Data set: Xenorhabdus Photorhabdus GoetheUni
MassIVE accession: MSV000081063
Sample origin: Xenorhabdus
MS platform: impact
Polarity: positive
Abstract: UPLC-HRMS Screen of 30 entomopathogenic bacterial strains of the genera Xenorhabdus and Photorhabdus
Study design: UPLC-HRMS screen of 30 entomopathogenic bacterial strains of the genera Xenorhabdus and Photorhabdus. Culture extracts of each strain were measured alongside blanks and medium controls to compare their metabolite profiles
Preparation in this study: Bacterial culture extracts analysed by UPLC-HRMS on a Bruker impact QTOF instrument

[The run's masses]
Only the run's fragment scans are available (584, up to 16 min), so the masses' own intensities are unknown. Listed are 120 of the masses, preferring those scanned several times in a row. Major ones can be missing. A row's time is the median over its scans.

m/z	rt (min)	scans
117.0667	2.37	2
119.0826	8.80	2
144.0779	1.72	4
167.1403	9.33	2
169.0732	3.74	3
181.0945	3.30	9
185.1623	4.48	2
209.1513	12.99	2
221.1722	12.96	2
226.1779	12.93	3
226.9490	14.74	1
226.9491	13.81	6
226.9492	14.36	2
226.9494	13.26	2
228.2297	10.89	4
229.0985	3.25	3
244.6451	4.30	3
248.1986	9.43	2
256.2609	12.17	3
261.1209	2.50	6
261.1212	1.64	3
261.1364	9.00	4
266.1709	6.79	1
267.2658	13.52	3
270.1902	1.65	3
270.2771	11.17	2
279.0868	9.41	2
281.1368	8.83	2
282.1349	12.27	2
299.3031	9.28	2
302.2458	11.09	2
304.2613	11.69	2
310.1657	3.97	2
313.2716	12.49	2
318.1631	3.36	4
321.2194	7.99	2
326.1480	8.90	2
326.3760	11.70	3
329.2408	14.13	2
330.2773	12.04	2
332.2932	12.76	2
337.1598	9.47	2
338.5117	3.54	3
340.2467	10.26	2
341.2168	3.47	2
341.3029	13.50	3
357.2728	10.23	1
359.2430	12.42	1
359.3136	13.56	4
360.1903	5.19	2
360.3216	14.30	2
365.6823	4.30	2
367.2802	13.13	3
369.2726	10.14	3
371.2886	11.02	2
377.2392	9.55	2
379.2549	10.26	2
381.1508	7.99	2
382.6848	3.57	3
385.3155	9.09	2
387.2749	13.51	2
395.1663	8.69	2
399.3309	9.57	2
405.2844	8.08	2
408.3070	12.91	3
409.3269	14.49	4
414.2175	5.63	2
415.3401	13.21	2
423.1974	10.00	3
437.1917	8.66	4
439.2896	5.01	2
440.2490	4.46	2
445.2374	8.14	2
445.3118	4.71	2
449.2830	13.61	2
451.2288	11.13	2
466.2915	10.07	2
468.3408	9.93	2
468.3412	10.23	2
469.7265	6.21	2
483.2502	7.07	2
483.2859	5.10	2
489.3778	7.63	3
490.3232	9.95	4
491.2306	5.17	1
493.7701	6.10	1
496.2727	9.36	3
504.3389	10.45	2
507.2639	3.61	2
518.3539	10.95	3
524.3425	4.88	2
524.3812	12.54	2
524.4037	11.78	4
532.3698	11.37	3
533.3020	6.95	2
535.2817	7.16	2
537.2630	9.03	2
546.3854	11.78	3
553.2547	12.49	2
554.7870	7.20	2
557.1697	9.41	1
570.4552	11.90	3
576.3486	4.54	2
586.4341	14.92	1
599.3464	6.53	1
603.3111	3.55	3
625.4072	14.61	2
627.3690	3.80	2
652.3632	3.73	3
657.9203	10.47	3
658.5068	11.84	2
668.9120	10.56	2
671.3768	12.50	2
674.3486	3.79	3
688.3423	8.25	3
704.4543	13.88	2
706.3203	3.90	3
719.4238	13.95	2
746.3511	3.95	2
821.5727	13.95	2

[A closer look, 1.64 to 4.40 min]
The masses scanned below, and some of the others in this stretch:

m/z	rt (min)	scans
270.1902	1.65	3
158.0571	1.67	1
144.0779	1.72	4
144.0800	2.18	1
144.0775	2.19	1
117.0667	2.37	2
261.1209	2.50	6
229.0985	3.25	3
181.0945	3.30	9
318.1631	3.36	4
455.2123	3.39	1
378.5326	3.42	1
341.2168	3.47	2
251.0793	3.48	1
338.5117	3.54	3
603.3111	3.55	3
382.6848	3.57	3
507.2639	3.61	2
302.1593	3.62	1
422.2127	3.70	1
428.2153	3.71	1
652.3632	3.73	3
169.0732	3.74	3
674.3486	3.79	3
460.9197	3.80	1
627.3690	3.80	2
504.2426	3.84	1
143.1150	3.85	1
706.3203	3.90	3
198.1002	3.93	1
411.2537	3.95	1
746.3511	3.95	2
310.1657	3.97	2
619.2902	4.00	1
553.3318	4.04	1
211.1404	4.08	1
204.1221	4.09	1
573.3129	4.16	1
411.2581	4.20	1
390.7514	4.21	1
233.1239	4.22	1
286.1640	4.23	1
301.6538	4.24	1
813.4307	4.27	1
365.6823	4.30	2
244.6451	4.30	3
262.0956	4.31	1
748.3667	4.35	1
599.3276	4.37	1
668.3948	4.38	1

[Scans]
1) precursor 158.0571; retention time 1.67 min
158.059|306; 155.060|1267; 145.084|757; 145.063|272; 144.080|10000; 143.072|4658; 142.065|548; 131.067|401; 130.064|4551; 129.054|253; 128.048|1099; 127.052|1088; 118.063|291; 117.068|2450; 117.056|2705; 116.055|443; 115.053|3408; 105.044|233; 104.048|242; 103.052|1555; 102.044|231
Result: By mass alone: 130.064 C9H8N+, 128.048 C9H6N+, 115.053 C9H7+.

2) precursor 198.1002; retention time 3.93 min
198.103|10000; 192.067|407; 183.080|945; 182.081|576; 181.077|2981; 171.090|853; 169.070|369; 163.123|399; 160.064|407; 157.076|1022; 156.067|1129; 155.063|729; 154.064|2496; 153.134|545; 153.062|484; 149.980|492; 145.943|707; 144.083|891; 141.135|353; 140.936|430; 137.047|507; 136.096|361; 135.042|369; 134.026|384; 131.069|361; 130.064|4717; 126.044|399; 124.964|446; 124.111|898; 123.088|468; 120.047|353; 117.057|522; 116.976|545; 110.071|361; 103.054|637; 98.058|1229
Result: By mass alone: 171.090 C11H11N2+, 130.064 C9H8N+, 124.111 C8H14N+.

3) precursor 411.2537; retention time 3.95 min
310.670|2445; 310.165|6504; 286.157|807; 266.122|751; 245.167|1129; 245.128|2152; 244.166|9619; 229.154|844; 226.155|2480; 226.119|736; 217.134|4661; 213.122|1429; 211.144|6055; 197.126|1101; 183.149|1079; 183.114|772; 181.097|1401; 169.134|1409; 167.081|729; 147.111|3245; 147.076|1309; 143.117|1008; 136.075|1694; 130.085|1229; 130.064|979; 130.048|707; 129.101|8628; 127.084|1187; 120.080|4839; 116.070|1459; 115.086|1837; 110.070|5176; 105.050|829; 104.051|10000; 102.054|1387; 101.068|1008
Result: By mass alone: 147.111 C6H15N2O2+, 129.101 C6H13N2O+, 120.080 C8H10N+, 115.086 C5H11N2O+, 110.070 C5H8N3+.

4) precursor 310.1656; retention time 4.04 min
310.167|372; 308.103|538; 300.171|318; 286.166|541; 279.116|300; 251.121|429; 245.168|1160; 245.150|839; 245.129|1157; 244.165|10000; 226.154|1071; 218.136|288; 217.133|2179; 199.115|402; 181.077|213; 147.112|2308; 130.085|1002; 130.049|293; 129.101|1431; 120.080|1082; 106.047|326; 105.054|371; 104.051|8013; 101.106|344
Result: By mass alone: 129.101 C6H13N2O+, 120.080 C8H10N+.

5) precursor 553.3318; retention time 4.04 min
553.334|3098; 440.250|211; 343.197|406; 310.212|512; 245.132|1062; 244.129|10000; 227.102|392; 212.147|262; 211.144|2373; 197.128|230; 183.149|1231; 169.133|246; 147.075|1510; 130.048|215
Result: Tentatively CC(C)CC(N)C(=O)N1CCCC1C(=O)NC(C(=O)N1CCCC1C(=O)NC(CCC(N)=O)C(=O)O)C(C)C or a related isomer (C26H44N6O7, [M+H]+).

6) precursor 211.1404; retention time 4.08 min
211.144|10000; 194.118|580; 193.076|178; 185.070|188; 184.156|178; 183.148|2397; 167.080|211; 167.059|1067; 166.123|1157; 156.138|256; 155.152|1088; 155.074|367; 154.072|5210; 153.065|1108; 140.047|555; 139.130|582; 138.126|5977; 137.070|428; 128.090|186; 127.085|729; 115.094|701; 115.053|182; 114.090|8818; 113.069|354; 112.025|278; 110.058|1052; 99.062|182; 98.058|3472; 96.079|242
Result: Unknown.

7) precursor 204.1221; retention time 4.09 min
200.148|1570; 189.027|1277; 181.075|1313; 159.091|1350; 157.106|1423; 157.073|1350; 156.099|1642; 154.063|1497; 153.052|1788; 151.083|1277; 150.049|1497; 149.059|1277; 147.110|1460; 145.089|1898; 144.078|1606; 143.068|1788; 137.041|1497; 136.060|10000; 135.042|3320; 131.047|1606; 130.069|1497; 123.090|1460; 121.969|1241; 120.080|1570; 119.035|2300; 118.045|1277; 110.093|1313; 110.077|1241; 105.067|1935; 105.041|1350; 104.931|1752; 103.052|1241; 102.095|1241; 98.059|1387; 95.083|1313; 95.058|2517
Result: Precursor loses C5H8 to 136.060. The ion is C9H18NO4+. Much of the strong signal is not assigned to this ion.

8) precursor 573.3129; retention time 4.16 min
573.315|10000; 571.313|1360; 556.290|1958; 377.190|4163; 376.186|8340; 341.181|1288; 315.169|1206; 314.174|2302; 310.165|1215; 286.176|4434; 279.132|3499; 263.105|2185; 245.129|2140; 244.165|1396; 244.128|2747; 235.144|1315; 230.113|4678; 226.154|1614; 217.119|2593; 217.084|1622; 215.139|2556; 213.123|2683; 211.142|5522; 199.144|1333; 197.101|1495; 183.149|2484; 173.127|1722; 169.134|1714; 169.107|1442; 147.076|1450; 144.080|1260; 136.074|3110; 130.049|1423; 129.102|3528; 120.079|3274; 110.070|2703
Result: By mass alone: 173.127 C8H17N2O2+, 130.049 C5H8NO3+, 129.102 C6H13N2O+, 120.079 C8H10N+, 110.070 C5H8N3+.

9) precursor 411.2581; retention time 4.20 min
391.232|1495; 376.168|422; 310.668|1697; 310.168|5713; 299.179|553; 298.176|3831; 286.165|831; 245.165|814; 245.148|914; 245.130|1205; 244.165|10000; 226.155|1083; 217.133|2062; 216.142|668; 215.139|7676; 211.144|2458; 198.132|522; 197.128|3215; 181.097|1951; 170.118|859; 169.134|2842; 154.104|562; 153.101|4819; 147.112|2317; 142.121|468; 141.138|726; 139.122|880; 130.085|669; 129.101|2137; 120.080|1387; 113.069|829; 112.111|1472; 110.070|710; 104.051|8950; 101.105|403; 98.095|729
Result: Ion C20H35N4O5+, likely [M+H]+ of C20H34N4O5; structure open. A better scan would help confirm this.

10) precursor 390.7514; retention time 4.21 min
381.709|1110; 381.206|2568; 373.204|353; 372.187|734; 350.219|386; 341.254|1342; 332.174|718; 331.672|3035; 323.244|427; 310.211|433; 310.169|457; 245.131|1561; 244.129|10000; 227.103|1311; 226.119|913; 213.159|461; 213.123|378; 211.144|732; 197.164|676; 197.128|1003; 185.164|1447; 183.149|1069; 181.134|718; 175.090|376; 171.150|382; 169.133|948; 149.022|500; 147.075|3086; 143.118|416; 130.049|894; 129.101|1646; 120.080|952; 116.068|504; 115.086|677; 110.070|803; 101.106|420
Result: By mass alone: 147.075 C5H11N2O3+, 130.049 C5H8NO3+, 129.101 C6H13N2O+, 120.080 C8H10N+, 115.086 C5H11N2O+.

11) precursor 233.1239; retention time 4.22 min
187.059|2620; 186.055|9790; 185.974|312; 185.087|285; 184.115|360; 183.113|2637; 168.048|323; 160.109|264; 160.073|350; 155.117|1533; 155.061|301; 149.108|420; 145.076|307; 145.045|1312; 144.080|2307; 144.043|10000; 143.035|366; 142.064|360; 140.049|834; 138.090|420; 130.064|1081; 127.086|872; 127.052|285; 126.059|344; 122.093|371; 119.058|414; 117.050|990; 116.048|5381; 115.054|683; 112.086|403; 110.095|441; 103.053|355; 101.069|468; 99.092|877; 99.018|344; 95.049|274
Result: Ion formula probably C11H18N2NaO2+. Another ion of the same compound would help confirm this.

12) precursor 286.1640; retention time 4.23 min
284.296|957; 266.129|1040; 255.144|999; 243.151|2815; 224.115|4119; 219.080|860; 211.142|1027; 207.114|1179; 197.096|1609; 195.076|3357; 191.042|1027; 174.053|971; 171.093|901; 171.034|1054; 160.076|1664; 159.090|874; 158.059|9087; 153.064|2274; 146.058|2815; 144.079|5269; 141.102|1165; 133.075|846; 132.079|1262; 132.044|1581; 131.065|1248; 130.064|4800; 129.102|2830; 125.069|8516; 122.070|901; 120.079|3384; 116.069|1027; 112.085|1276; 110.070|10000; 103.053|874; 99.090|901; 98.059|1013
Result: Ion C15H20N5O+, likely [M+H]+ of C15H19N5O; structure open. A better scan would help confirm this.

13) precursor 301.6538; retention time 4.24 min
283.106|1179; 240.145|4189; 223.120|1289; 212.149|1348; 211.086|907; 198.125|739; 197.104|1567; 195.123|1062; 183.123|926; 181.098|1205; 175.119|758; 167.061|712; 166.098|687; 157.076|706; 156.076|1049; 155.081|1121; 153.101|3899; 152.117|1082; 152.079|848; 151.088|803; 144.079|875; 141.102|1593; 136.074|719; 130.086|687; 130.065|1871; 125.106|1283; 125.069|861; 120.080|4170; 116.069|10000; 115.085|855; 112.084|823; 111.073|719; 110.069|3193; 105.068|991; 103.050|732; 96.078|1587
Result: Unassigned.

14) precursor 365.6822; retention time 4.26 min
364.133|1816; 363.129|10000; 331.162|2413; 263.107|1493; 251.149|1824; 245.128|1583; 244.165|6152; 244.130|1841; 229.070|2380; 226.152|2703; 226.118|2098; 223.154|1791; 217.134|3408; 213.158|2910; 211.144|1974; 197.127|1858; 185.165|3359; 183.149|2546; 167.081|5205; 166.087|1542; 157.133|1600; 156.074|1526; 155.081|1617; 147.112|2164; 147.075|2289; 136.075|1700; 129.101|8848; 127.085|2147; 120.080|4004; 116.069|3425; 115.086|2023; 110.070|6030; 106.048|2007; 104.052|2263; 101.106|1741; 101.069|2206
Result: By mass alone: 147.112 C6H15N2O2+, 147.075 C5H11N2O3+, 129.101 C6H13N2O+, 120.080 C8H10N+, 110.070 C5H8N3+.

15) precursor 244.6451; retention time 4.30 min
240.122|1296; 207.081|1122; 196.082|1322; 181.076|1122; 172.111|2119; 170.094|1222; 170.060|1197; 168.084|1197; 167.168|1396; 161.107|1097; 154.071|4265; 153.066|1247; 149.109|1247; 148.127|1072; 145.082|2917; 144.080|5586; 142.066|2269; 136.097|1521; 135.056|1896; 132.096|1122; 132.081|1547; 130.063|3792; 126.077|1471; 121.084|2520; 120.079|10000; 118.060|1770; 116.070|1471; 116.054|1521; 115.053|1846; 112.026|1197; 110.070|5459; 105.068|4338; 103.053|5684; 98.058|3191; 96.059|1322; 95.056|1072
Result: Unassigned.

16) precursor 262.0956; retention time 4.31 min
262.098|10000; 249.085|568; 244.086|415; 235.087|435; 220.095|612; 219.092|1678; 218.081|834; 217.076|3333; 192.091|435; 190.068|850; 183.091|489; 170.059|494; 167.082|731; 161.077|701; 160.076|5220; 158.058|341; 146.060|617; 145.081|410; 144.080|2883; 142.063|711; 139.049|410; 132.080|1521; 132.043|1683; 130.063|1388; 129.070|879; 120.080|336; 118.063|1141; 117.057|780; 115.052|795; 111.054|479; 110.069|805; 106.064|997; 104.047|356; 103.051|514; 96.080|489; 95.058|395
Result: By mass alone: 142.063 C10H8N+, 139.049 C6H7N2O2+, 132.080 C9H10N+, 106.064 C7H8N+, 96.080 C6H10N+.

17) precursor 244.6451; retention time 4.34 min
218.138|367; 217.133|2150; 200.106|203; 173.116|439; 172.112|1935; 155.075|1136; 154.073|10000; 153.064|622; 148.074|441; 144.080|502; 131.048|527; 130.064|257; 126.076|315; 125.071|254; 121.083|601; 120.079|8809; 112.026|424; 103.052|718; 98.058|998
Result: No annotation.

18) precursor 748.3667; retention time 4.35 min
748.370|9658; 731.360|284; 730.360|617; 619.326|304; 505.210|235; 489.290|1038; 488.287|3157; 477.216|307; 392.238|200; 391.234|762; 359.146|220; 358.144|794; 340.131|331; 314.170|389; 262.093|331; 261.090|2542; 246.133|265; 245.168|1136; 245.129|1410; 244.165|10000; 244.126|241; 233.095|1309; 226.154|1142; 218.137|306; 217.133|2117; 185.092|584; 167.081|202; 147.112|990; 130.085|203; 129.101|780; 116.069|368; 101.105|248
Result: By mass alone: 147.112 C6H15N2O2+, 129.101 C6H13N2O+.

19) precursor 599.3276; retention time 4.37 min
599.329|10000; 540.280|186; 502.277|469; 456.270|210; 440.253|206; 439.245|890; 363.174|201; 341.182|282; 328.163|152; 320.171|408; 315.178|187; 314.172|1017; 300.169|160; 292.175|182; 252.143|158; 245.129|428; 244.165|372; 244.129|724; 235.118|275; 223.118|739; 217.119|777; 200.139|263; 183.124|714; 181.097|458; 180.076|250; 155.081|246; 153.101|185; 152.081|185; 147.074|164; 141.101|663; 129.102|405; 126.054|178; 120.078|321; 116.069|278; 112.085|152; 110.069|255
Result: By mass alone: 155.081 C7H11N2O2+, 153.101 C8H13N2O+, 152.081 C7H10N3O+, 141.101 C7H13N2O+, 129.102 C6H13N2O+.

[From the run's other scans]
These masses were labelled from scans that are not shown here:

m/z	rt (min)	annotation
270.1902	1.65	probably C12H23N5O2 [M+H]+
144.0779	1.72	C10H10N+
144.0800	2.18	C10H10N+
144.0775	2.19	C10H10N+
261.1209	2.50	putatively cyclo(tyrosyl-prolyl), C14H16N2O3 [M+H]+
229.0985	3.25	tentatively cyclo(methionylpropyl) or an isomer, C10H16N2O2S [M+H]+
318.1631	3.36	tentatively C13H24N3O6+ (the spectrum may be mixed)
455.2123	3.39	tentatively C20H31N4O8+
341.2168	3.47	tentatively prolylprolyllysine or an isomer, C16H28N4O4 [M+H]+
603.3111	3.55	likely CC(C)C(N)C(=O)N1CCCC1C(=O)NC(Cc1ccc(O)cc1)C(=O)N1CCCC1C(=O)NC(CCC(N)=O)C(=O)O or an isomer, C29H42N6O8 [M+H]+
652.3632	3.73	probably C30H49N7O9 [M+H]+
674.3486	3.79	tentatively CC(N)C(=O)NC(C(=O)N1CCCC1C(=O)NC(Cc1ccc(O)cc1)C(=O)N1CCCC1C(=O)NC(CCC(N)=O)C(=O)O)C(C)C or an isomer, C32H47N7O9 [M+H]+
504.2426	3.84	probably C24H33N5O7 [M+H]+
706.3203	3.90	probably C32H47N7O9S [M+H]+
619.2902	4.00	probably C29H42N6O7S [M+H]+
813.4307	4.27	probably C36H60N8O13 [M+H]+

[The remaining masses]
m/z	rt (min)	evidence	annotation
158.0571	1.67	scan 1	no label
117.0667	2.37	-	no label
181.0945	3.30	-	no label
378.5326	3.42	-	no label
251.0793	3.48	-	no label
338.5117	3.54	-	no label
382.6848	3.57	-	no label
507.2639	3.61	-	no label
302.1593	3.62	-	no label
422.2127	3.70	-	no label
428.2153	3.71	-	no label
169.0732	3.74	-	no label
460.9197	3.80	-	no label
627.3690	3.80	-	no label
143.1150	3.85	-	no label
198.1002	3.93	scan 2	no label
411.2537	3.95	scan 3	no label
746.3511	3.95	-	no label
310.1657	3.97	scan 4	no label
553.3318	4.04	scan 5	tentatively CC(C)CC(N)C(=O)N1CCCC1C(=O)NC(C(=O)N1CCCC1C(=O)NC(CCC(N)=O)C(=O)O)C(C)C or an isomer, C26H44N6O7 [M+H]+
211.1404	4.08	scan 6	no label
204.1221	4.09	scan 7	probably C9H18NO4+ (the spectrum may be mixed)
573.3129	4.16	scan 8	no label
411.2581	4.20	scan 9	probably C20H34N4O5 [M+H]+
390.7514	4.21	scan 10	no label
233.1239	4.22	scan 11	tentatively C11H18N2NaO2+
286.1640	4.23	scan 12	probably C15H19N5O [M+H]+
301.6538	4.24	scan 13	no label
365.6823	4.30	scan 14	no label
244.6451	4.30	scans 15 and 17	no label
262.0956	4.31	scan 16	no label
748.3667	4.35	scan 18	no label
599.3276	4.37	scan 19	no label
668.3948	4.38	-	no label